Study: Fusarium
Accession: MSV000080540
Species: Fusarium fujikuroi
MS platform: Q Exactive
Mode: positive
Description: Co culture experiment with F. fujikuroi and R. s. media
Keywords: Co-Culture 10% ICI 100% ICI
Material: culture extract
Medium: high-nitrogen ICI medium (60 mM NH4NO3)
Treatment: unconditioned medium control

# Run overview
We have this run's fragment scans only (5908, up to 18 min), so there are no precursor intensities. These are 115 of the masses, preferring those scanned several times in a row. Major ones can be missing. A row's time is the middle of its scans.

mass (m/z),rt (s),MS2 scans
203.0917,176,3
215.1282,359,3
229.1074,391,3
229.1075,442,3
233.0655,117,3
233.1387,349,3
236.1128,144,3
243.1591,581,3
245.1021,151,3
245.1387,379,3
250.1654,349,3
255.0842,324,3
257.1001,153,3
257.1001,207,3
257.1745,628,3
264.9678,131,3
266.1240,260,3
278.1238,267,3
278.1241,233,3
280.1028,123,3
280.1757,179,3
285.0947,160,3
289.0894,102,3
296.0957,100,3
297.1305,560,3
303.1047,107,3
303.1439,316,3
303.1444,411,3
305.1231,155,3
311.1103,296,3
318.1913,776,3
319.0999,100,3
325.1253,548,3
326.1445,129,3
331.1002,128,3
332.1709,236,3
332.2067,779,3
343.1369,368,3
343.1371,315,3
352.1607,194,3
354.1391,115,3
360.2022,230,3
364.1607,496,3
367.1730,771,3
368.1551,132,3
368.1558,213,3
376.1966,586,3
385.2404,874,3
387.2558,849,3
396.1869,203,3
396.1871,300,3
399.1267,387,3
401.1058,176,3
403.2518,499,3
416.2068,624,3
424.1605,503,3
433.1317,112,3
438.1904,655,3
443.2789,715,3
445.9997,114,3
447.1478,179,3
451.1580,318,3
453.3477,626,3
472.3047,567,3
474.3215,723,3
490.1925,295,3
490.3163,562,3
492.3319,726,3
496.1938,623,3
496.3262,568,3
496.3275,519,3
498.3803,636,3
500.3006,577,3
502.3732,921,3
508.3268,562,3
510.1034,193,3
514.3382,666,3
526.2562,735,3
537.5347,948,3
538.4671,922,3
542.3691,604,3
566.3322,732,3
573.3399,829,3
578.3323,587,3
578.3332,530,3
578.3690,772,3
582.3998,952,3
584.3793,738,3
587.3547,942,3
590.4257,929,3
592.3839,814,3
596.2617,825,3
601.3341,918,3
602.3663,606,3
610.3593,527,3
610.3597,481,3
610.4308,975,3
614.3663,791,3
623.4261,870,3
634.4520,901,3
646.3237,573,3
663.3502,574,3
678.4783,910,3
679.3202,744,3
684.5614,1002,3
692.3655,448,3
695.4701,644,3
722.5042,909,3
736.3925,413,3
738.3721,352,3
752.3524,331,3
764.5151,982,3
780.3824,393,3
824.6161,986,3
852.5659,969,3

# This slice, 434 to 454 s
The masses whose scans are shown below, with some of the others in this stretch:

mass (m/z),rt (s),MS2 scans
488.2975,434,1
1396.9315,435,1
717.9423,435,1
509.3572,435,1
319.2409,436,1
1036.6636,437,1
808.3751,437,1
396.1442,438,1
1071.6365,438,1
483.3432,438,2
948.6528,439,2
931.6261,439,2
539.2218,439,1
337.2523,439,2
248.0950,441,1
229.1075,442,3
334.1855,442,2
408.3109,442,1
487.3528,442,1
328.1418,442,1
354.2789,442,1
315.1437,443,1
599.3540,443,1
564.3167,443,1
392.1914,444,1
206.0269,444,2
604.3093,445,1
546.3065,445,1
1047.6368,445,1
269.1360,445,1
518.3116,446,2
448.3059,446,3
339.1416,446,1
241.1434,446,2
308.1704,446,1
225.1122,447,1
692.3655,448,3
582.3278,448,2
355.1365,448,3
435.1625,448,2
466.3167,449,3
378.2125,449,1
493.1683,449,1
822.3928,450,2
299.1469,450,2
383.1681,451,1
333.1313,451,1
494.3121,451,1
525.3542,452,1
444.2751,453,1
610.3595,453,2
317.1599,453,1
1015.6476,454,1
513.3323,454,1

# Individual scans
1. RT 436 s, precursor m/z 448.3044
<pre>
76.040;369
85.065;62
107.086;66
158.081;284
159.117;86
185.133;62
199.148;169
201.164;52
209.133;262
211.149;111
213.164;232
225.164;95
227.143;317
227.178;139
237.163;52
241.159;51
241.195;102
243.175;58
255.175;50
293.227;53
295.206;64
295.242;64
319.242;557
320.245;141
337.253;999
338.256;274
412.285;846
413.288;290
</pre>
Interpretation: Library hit: glycocholic acid; C26H43NO6; [M+H-H2O]+; CC(CCC(=O)NCC(=O)O)C1CCC2C3C(O)CC4CC(O)CCC4(C)C3CC(O)C12C. Class: Lipids and lipid-like molecules > Steroids and steroid derivatives.
Peak formulas, by exact mass: 412.285 C26H38NO3+; 337.253 C24H33O+; 319.242 C24H31+; 295.242 C22H31+; 241.195 C18H25+; 241.159 C17H21O+; 237.163 C18H21+; 227.143 C16H19O+; 225.164 C17H21+; 213.164 C16H21+; 211.149 C16H19+; 209.133 C16H17+; 201.164 C15H21+; 199.148 C15H19+; 185.133 C14H17+; 159.117 C12H15+; 158.081 C7H12NO3+; 107.086 C8H11+; 85.065 C5H9O+; 76.040 C2H6NO2+

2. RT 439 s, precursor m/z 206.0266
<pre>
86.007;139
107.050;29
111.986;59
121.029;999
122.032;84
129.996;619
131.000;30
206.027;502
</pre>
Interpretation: Ion formula C10H8NO2S+; adduct and structure open. Confidence 0.98. Likely class: Organooxygen compounds.
Peak formulas, by exact mass: 206.027 precursor; 129.996 C4H4NO2S+; 121.029 C7H5O2+; 111.986 C4H2NOS+; 86.007 C3H4NS+

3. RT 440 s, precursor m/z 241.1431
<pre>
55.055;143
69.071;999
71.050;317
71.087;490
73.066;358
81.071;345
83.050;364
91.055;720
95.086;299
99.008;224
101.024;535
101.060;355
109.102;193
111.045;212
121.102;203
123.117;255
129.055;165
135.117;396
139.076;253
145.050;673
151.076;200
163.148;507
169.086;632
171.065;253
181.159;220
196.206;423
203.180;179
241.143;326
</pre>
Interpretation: Ion formula C13H21O4+; adduct and structure open. Another ion of the same compound would help confirm this. Confidence 0.92.
Peak formulas, by exact mass: 241.143 precursor; 171.065 C8H11O4+; 169.086 C9H13O3+; 163.148 C12H19+; 151.076 C9H11O2+; 145.050 C6H9O4+; 139.076 C8H11O2+; 135.117 C10H15+; 129.055 C6H9O3+; 123.117 C9H15+; 121.102 C9H13+; 111.045 C6H7O2+; 109.102 C8H13+; 101.060 C5H9O2+; 101.024 C4H5O3+; 99.008 C4H3O3+; 95.086 C7H11+; 91.055 C7H7+; 83.050 C5H7O+; 81.071 C6H9+; 73.066 C4H9O+; 71.087 C5H11+; 71.050 C4H7O+; 69.071 C5H9+; 55.055 C4H7+

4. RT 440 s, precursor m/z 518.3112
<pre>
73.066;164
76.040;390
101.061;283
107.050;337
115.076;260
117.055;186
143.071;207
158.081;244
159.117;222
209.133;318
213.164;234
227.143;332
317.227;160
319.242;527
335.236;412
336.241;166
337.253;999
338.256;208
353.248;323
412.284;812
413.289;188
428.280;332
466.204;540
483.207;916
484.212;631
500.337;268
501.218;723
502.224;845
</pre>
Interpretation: Small ions: 159.117 C12H15+, 117.055 C5H9O3+, 107.050 C7H7O+, 101.061 C5H9O2+, 76.040 C2H6NO2+, 73.066 C4H9O+.

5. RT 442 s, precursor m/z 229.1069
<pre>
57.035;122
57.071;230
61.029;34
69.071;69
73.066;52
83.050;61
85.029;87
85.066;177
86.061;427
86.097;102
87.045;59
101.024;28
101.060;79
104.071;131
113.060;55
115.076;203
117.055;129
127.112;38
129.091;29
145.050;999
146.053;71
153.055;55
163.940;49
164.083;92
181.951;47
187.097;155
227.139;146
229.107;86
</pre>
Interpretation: Neutral losses: C2H2O to 187.097. Small ions: 117.055 C5H9O3+, 104.071 C4H10NO2+, 101.060 C5H9O2+, 87.045 C4H7O2+, 86.097 C5H12N+, 86.061 C4H8NO+, 85.066 C5H9O+, 85.029 C4H5O2+, 83.050 C5H7O+, 73.066 C4H9O+, 69.071 C5H9+, 57.071 C4H9+, 57.035 C3H5O+.

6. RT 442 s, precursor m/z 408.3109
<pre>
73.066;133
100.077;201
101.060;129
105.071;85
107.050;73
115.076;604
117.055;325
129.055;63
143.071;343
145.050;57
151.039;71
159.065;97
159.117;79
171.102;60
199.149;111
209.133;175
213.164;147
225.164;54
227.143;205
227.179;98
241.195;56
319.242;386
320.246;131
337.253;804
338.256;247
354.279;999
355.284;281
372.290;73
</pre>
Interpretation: Tentatively CC(CCC(N)=O)C1CCC2C3C(O)CC4CC(O)CCC4(C)C3CC(O)C12C or a related isomer (C24H41NO4, [M+H]+). Confidence 0.50. Likely class: Steroids and steroid derivatives.
Possible structures for C24H41NO4 [M+H]+ (probability): CC(CCC(N)=O)C1CCC2C3C(O)CC4CC(O)CCC4(C)C3CC(O)C12C, p=0.40; other, p=0.60
Peak formulas, by exact mass: 372.290 C24H38NO2+; 354.279 C24H36NO+; 337.253 C24H33O+; 319.242 C24H31+; 213.164 C16H21+; 209.133 C16H17+; 199.149 C15H19+; 171.102 C9H15O3+; 159.117 C12H15+; 159.065 C7H11O4+; 151.039 C8H7O3+; 145.050 C6H9O4+; 129.055 C6H9O3+; 117.055 C5H9O3+; 115.076 C6H11O2+; 107.050 C7H7O+; 105.071 C8H9+; 101.060 C5H9O2+; 100.077 C5H10NO+; 73.066 C4H9O+

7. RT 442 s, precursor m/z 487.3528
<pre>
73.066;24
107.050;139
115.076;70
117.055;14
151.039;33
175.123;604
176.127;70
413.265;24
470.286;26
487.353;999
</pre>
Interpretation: Candidate ion formulas, none certain: C29H47N2O4+ 0.60. Under C29H47N2O4+: peaks explained: 175.123 C11H15N2+, 151.039 C8H7O3+, 115.076 C6H11O2+, 107.050 C7H7O+.

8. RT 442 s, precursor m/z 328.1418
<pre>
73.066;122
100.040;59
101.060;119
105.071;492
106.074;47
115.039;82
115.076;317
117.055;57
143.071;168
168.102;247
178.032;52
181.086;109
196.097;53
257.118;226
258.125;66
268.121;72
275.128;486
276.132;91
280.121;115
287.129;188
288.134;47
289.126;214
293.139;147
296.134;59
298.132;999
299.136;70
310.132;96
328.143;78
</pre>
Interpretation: Candidate ion formulas, none certain: C15H23ClN3O3+ 0.12; C14H23N3O4P+ 0.08. Neutral losses: CH2O to 298.132. Small ions: 117.055 C5H9O3+, 115.039 C5H7O3+, 105.071 C8H9+, 101.060 C5H9O2+, 100.040 C4H6NO2+, 73.066 C4H9O+.

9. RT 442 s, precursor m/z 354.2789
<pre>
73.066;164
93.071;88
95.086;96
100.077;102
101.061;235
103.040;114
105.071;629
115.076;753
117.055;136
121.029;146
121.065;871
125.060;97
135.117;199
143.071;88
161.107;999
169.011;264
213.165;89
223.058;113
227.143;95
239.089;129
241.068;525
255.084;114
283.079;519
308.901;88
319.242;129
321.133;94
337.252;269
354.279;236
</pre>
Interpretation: Neutral losses: H2O + NH3 to 319.242. Small ions: 135.117 C10H15+, 125.060 C7H9O2+, 121.065 C8H9O+, 117.055 C5H9O3+, 105.071 C8H9+, 103.040 C4H7O3+, 101.061 C5H9O2+, 100.077 C5H10NO+, 95.086 C7H11+, 93.071 C7H9+, 73.066 C4H9O+.

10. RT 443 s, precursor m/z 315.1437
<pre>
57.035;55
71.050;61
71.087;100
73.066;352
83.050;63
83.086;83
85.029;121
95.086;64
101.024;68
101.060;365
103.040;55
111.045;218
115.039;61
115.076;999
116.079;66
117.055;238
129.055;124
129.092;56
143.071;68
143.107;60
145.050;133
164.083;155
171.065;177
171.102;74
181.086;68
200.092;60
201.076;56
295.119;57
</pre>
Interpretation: Candidate ion formulas, none certain: C15H23O7+ 0.84. If right, neutral C15H22O7, [M+H]+. Under C15H23O7+: fragment formulas: 201.076 C9H13O5+, 181.086 C10H13O3+, 171.102 C9H15O3+, 171.065 C8H11O4+, 145.050 C6H9O4+, 143.107 C8H15O2+, 129.092 C7H13O2+, 129.055 C6H9O3+, 117.055 C5H9O3+, 115.076 C6H11O2+, 115.039 C5H7O3+, 111.045 C6H7O2+, 103.040 C4H7O3+, 101.060 C5H9O2+, 101.024 C4H5O3+, 95.086 C7H11+, 85.029 C4H5O2+, 83.086 C6H11+, 83.050 C5H7O+, 73.066 C4H9O+, 71.087 C5H11+, 71.050 C4H7O+, 57.035 C3H5O+.

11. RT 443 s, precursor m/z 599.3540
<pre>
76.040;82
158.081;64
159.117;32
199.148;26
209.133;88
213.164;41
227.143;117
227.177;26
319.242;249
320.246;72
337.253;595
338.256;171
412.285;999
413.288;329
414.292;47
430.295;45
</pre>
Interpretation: C30H51N2O10+; most likely C30H47NO10 as [M+NH4]+. No structure assigned. Another ion of the same compound would help confirm this. Confidence 0.71.
Peak formulas, by exact mass: 412.285 C23H40O6+•; 319.242 C24H31+; 227.143 C16H19O+; 213.164 C16H21+; 209.133 C16H17+; 158.081 C7H12NO3+; 76.040 C2H6NO2+

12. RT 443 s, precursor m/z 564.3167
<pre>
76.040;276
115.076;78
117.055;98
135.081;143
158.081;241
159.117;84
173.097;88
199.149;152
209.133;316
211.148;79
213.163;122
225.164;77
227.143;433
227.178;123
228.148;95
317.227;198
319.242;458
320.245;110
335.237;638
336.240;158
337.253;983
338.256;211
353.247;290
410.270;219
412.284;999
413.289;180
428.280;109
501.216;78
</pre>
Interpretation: C30H46NO9+; most likely C30H45NO9 as [M+H]+. No structure assigned. Confidence 0.77.
Peak formulas, by exact mass: 428.280 C26H38NO4+; 412.284 C26H38NO3+; 410.270 C26H36NO3+; 353.247 C24H33O2+; 337.253 C24H33O+; 335.237 C24H31O+; 319.242 C24H31+; 227.143 C16H19O+; 225.164 C17H21+; 213.163 C16H21+; 211.148 C16H19+; 209.133 C16H17+; 199.149 C15H19+; 173.097 C12H13O+; 159.117 C12H15+; 158.081 C7H12NO3+; 135.081 C9H11O+; 117.055 C5H9O3+; 115.076 C6H11O2+; 76.040 C2H6NO2+

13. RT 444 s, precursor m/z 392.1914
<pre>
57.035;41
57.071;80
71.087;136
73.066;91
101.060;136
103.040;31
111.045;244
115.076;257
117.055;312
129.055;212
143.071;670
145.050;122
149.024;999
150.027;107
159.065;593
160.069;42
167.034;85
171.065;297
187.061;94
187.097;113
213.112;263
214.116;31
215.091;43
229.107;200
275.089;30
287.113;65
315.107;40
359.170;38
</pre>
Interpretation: Small ions: 117.055 C5H9O3+, 111.045 C6H7O2+, 101.060 C5H9O2+, 73.066 C4H9O+, 71.087 C5H11+, 57.071 C4H9+.

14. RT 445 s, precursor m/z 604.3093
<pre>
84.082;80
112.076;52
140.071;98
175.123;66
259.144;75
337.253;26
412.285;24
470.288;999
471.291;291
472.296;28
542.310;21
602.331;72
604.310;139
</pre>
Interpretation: Appears at about the same time as scan 11, and together they fit one molecule, C30H47NO10, as [M+NH4]+ there and [M+Na]+ here. So this ion is probably C30H47NNaO10+.
Possible structures for C30H47NO10 [M+Na]+ (probability): CC(CCC(=O)NCC(=O)O)C1CCC2C3C(O)CC4CC(OC(=O)C(O)CC(=O)O)CCC4(C)C3CC(O)C12C (in silico), p=0.13; other, p=0.87
Peak formulas, by exact mass: 604.310 precursor; 470.288 C26H41NNaO5+; 140.071 C7H10NO2+; 112.076 C6H10NO+; 84.082 C5H10N+

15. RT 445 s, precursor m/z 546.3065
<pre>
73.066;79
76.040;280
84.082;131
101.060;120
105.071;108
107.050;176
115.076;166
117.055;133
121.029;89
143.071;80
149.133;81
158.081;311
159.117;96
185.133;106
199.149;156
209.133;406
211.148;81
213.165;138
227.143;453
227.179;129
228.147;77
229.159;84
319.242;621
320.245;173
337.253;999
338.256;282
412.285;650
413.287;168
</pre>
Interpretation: Elutes with scan 11, and the two masses fit one molecule, C30H47NO10, as [M+NH4]+ there and [M+H-2H2O]+ here. So this ion is probably C30H44NO8+.
Peak formulas, by exact mass: 412.285 C26H38NO3+; 337.253 C24H33O+; 319.242 C24H31+; 229.159 C16H21O+; 227.143 C16H19O+; 213.165 C16H21+; 211.148 C16H19+; 209.133 C16H17+; 199.149 C15H19+; 185.133 C14H17+; 159.117 C12H15+; 158.081 C7H12NO3+; 149.133 C11H17+; 121.029 C7H5O2+; 117.055 C5H9O3+; 115.076 C6H11O2+; 107.050 C7H7O+; 105.071 C8H9+; 101.060 C5H9O2+; 84.082 C5H10N+; 76.040 C2H6NO2+; 73.066 C4H9O+

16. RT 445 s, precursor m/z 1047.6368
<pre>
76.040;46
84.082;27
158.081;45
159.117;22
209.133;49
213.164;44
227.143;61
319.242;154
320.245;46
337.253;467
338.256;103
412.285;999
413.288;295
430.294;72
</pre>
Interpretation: Tentative composition C56H91N2O16+. Confidence 0.72.
Possible structures for C28H45NO8 [2M+H]+ (probability): CC(CCC(=O)NCC(=O)O)C1CCC2C3C(O)CC4CC(OC(=O)CO)CCC4(C)C3CC(O)C12C (in silico), p=0.16; other, p=0.84
Peak formulas, by exact mass: 412.285 C26H38NO3+; 337.253 C24H33O+; 319.242 C24H31+; 227.143 C16H19O+; 213.164 C16H21+; 209.133 C16H17+; 158.081 C7H12NO3+; 76.040 C2H6NO2+

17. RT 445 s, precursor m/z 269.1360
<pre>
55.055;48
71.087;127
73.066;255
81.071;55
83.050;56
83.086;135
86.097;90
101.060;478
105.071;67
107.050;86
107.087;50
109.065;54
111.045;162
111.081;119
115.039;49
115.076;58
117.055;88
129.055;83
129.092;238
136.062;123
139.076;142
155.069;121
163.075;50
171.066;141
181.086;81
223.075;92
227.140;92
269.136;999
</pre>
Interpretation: Small ions: 129.055 C6H9O3+, 117.055 C5H9O3+, 115.076 C6H11O2+, 115.039 C5H7O3+, 107.087 C8H11+, 105.071 C8H9+, 101.060 C5H9O2+, 83.086 C6H11+, 83.050 C5H7O+, 81.071 C6H9+, 73.066 C4H9O+, 71.087 C5H11+.

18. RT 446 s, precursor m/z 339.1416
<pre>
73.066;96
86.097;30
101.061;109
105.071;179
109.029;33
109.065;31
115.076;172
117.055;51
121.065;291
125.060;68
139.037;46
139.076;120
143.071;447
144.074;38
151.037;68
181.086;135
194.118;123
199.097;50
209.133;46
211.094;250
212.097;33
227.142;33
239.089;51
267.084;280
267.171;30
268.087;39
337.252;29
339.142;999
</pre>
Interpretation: Candidate ion formulas, none certain: C15H24NaO7+ 0.20. Small ions: 125.060 C7H9O2+, 117.055 C5H9O3+, 115.076 C6H11O2+, 109.065 C7H9O+, 109.029 C6H5O2+, 105.071 C8H9+, 101.061 C5H9O2+, 86.097 C5H12N+, 73.066 C4H9O+.

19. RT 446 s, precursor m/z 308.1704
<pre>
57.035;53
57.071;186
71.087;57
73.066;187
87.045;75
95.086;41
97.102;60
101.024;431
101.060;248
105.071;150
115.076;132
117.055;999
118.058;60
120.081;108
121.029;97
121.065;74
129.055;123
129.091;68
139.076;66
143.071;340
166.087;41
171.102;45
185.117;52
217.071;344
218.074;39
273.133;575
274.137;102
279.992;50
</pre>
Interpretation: Tentative composition C13H26NO7+. Confidence 0.56.
Peak formulas, by exact mass: 273.133 C13H21O6+; 185.117 C10H17O3+; 171.102 C9H15O3+; 166.087 C9H12NO2+; 139.076 C8H11O2+; 129.091 C7H13O2+; 129.055 C6H9O3+; 121.065 C8H9O+; 121.029 C7H5O2+; 117.055 C5H9O3+; 115.076 C6H11O2+; 105.071 C8H9+; 101.060 C5H9O2+; 101.024 C4H5O3+; 97.102 C7H13+; 95.086 C7H11+; 87.045 C4H7O2+; 73.066 C4H9O+; 71.087 C5H11+; 57.071 C4H9+; 57.035 C3H5O+

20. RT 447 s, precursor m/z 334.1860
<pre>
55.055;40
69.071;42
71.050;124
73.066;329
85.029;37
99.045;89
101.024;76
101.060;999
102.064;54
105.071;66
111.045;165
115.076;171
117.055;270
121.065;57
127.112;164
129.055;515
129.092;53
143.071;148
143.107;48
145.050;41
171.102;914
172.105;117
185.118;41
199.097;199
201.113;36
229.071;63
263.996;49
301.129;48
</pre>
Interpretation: Tentative composition C15H28NO7+. A better scan would help confirm this. Confidence 0.66.
Peak formulas, by exact mass: 199.097 C10H15O4+; 185.118 C10H17O3+; 171.102 C9H15O3+; 145.050 C6H9O4+; 143.107 C8H15O2+; 129.092 C7H13O2+; 129.055 C6H9O3+; 127.112 C8H15O+; 121.065 C8H9O+; 117.055 C5H9O3+; 115.076 C6H11O2+; 111.045 C6H7O2+; 105.071 C8H9+; 101.060 C5H9O2+; 101.024 C4H5O3+; 99.045 C5H7O2+; 73.066 C4H9O+; 71.050 C4H7O+; 69.071 C5H9+; 55.055 C4H7+

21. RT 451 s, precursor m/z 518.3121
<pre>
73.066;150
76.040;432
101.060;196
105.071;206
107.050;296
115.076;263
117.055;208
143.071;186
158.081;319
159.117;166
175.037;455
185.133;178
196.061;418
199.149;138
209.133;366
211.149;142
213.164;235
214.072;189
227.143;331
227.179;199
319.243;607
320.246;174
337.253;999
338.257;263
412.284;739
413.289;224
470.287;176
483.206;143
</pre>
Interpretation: Small ions: 159.117 C12H15+, 117.055 C5H9O3+, 115.076 C6H11O2+, 107.050 C7H7O+, 105.071 C8H9+, 101.060 C5H9O2+, 76.040 C2H6NO2+, 73.066 C4H9O+.

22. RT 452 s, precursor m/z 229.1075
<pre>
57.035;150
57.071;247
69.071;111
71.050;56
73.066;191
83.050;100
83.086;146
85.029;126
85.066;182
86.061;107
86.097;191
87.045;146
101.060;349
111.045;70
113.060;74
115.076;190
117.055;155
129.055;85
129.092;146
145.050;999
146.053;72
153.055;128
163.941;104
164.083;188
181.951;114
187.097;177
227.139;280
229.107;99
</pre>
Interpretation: Neutral losses: C2H2O to 187.097, C6H10O4 to 83.050. Small ions: 129.092 C7H13O2+, 117.055 C5H9O3+, 113.060 C6H9O2+, 111.045 C6H7O2+, 101.060 C5H9O2+, 87.045 C4H7O2+, 86.097 C5H12N+, 86.061 C4H8NO+, 85.066 C5H9O+, 85.029 C4H5O2+, 83.086 C6H11+, 83.050 C5H7O+, 73.066 C4H9O+, 71.050 C4H7O+, 69.071 C5H9+, 57.071 C4H9+, 57.035 C3H5O+. Possible markers: 86.097 (leucine or isoleucine immonium).

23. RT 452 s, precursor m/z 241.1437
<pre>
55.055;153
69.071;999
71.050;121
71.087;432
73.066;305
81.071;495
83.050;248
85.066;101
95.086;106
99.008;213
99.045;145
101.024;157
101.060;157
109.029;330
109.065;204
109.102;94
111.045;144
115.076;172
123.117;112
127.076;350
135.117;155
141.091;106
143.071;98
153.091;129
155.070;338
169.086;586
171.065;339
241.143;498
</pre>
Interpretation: Tentative composition C13H21O4+. Another ion of the same compound would help confirm this. Confidence 0.64.
Peak formulas, by exact mass: 241.143 precursor; 171.065 C8H11O4+; 169.086 C9H13O3+; 155.070 C8H11O3+; 153.091 C9H13O2+; 141.091 C8H13O2+; 135.117 C10H15+; 127.076 C7H11O2+; 123.117 C9H15+; 115.076 C6H11O2+; 111.045 C6H7O2+; 109.102 C8H13+; 109.065 C7H9O+; 109.029 C6H5O2+; 101.060 C5H9O2+; 101.024 C4H5O3+; 99.045 C5H7O2+; 99.008 C4H3O3+; 95.086 C7H11+; 85.066 C5H9O+; 83.050 C5H7O+; 81.071 C6H9+; 73.066 C4H9O+; 71.087 C5H11+; 71.050 C4H7O+; 69.071 C5H9+; 55.055 C4H7+

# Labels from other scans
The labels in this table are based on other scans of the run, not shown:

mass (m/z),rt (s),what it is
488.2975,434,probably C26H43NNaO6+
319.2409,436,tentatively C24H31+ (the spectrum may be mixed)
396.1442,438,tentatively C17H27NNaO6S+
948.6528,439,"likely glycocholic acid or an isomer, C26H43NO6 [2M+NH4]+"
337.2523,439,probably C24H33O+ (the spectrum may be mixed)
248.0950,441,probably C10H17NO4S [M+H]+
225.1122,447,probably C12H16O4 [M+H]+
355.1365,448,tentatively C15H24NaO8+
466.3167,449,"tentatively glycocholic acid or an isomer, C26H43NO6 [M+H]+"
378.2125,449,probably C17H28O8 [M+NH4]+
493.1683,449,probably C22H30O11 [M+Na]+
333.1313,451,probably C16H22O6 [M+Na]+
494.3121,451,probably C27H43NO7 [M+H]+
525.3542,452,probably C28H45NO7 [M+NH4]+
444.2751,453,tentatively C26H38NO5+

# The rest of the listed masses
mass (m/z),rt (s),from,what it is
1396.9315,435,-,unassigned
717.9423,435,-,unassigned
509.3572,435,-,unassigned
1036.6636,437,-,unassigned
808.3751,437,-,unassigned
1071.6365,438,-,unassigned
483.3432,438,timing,probably [M+NH4]+ of the molecule that gives 948.6528 (likely glycocholic acid or an isomer)
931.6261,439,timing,probably [2M+H]+ of the molecule that gives 948.6528 (likely glycocholic acid or an isomer)
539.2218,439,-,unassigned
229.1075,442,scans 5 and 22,unassigned
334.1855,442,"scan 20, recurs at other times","tentatively C15H28NO7+ (perhaps background, or a peak's tail)"
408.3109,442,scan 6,"tentatively CC(CCC(N)=O)C1CCC2C3C(O)CC4CC(O)CCC4(C)C3CC(O)C12C or an isomer, C24H41NO4 [M+H]+"
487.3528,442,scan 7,unassigned
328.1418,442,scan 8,unassigned
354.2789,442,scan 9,unassigned
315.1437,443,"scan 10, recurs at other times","unassigned (perhaps background, or a peak's tail)"
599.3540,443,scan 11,probably C30H47NO10 [M+NH4]+
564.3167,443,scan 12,probably C30H45NO9 [M+H]+
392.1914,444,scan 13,unassigned
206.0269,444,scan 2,C10H8NO2S+
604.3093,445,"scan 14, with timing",probably [M+Na]+ of the molecule that gives 599.3540 (C30H47NO10)
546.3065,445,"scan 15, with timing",probably [M+H-2H2O]+ of the molecule that gives 599.3540 (C30H47NO10)
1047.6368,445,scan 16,tentatively C56H91N2O16+
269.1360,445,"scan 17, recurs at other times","unassigned (perhaps background, or a peak's tail)"
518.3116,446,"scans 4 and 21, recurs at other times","unassigned (perhaps background, or a peak's tail)"
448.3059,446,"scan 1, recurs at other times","putatively glycocholic acid, C26H43NO6 [M+H-H2O]+ (perhaps background, or a peak's tail)"
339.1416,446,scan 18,unassigned
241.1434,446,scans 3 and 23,probably C13H21O4+
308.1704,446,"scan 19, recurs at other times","tentatively C13H26NO7+ (perhaps background, or a peak's tail)"
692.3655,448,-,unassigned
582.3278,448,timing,probably [M+H]+ of the molecule that gives 599.3540 (C30H47NO10)
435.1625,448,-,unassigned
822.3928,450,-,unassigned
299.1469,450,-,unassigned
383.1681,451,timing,probably [M+Na]+ of the molecule that gives 378.2125 (C17H28O8)
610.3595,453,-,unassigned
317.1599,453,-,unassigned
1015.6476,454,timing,probably [2M+H]+ of the molecule that gives 525.3542 (C28H45NO7)
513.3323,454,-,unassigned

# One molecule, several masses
- At 439 s, 3 masses probably come from one molecule, likely glycocholic acid or an isomer (C26H43NO6): 948.6528 [2M+NH4]+, 483.3432 [M+NH4]+ and 931.6261 [2M+H]+.
- At 443 s, 4 masses probably come from one molecule, C30H47NO10: 599.3540 [M+NH4]+, 582.3278 [M+H]+, 604.3093 [M+Na]+ and 546.3065 [M+H-2H2O]+.
- At 449 s, 2 masses probably come from one molecule, C17H28O8: 378.2125 [M+NH4]+ and 383.1681 [M+Na]+.
- At 452 s, 2 masses probably come from one molecule, C28H45NO7: 525.3542 [M+NH4]+ and 1015.6476 [2M+H]+.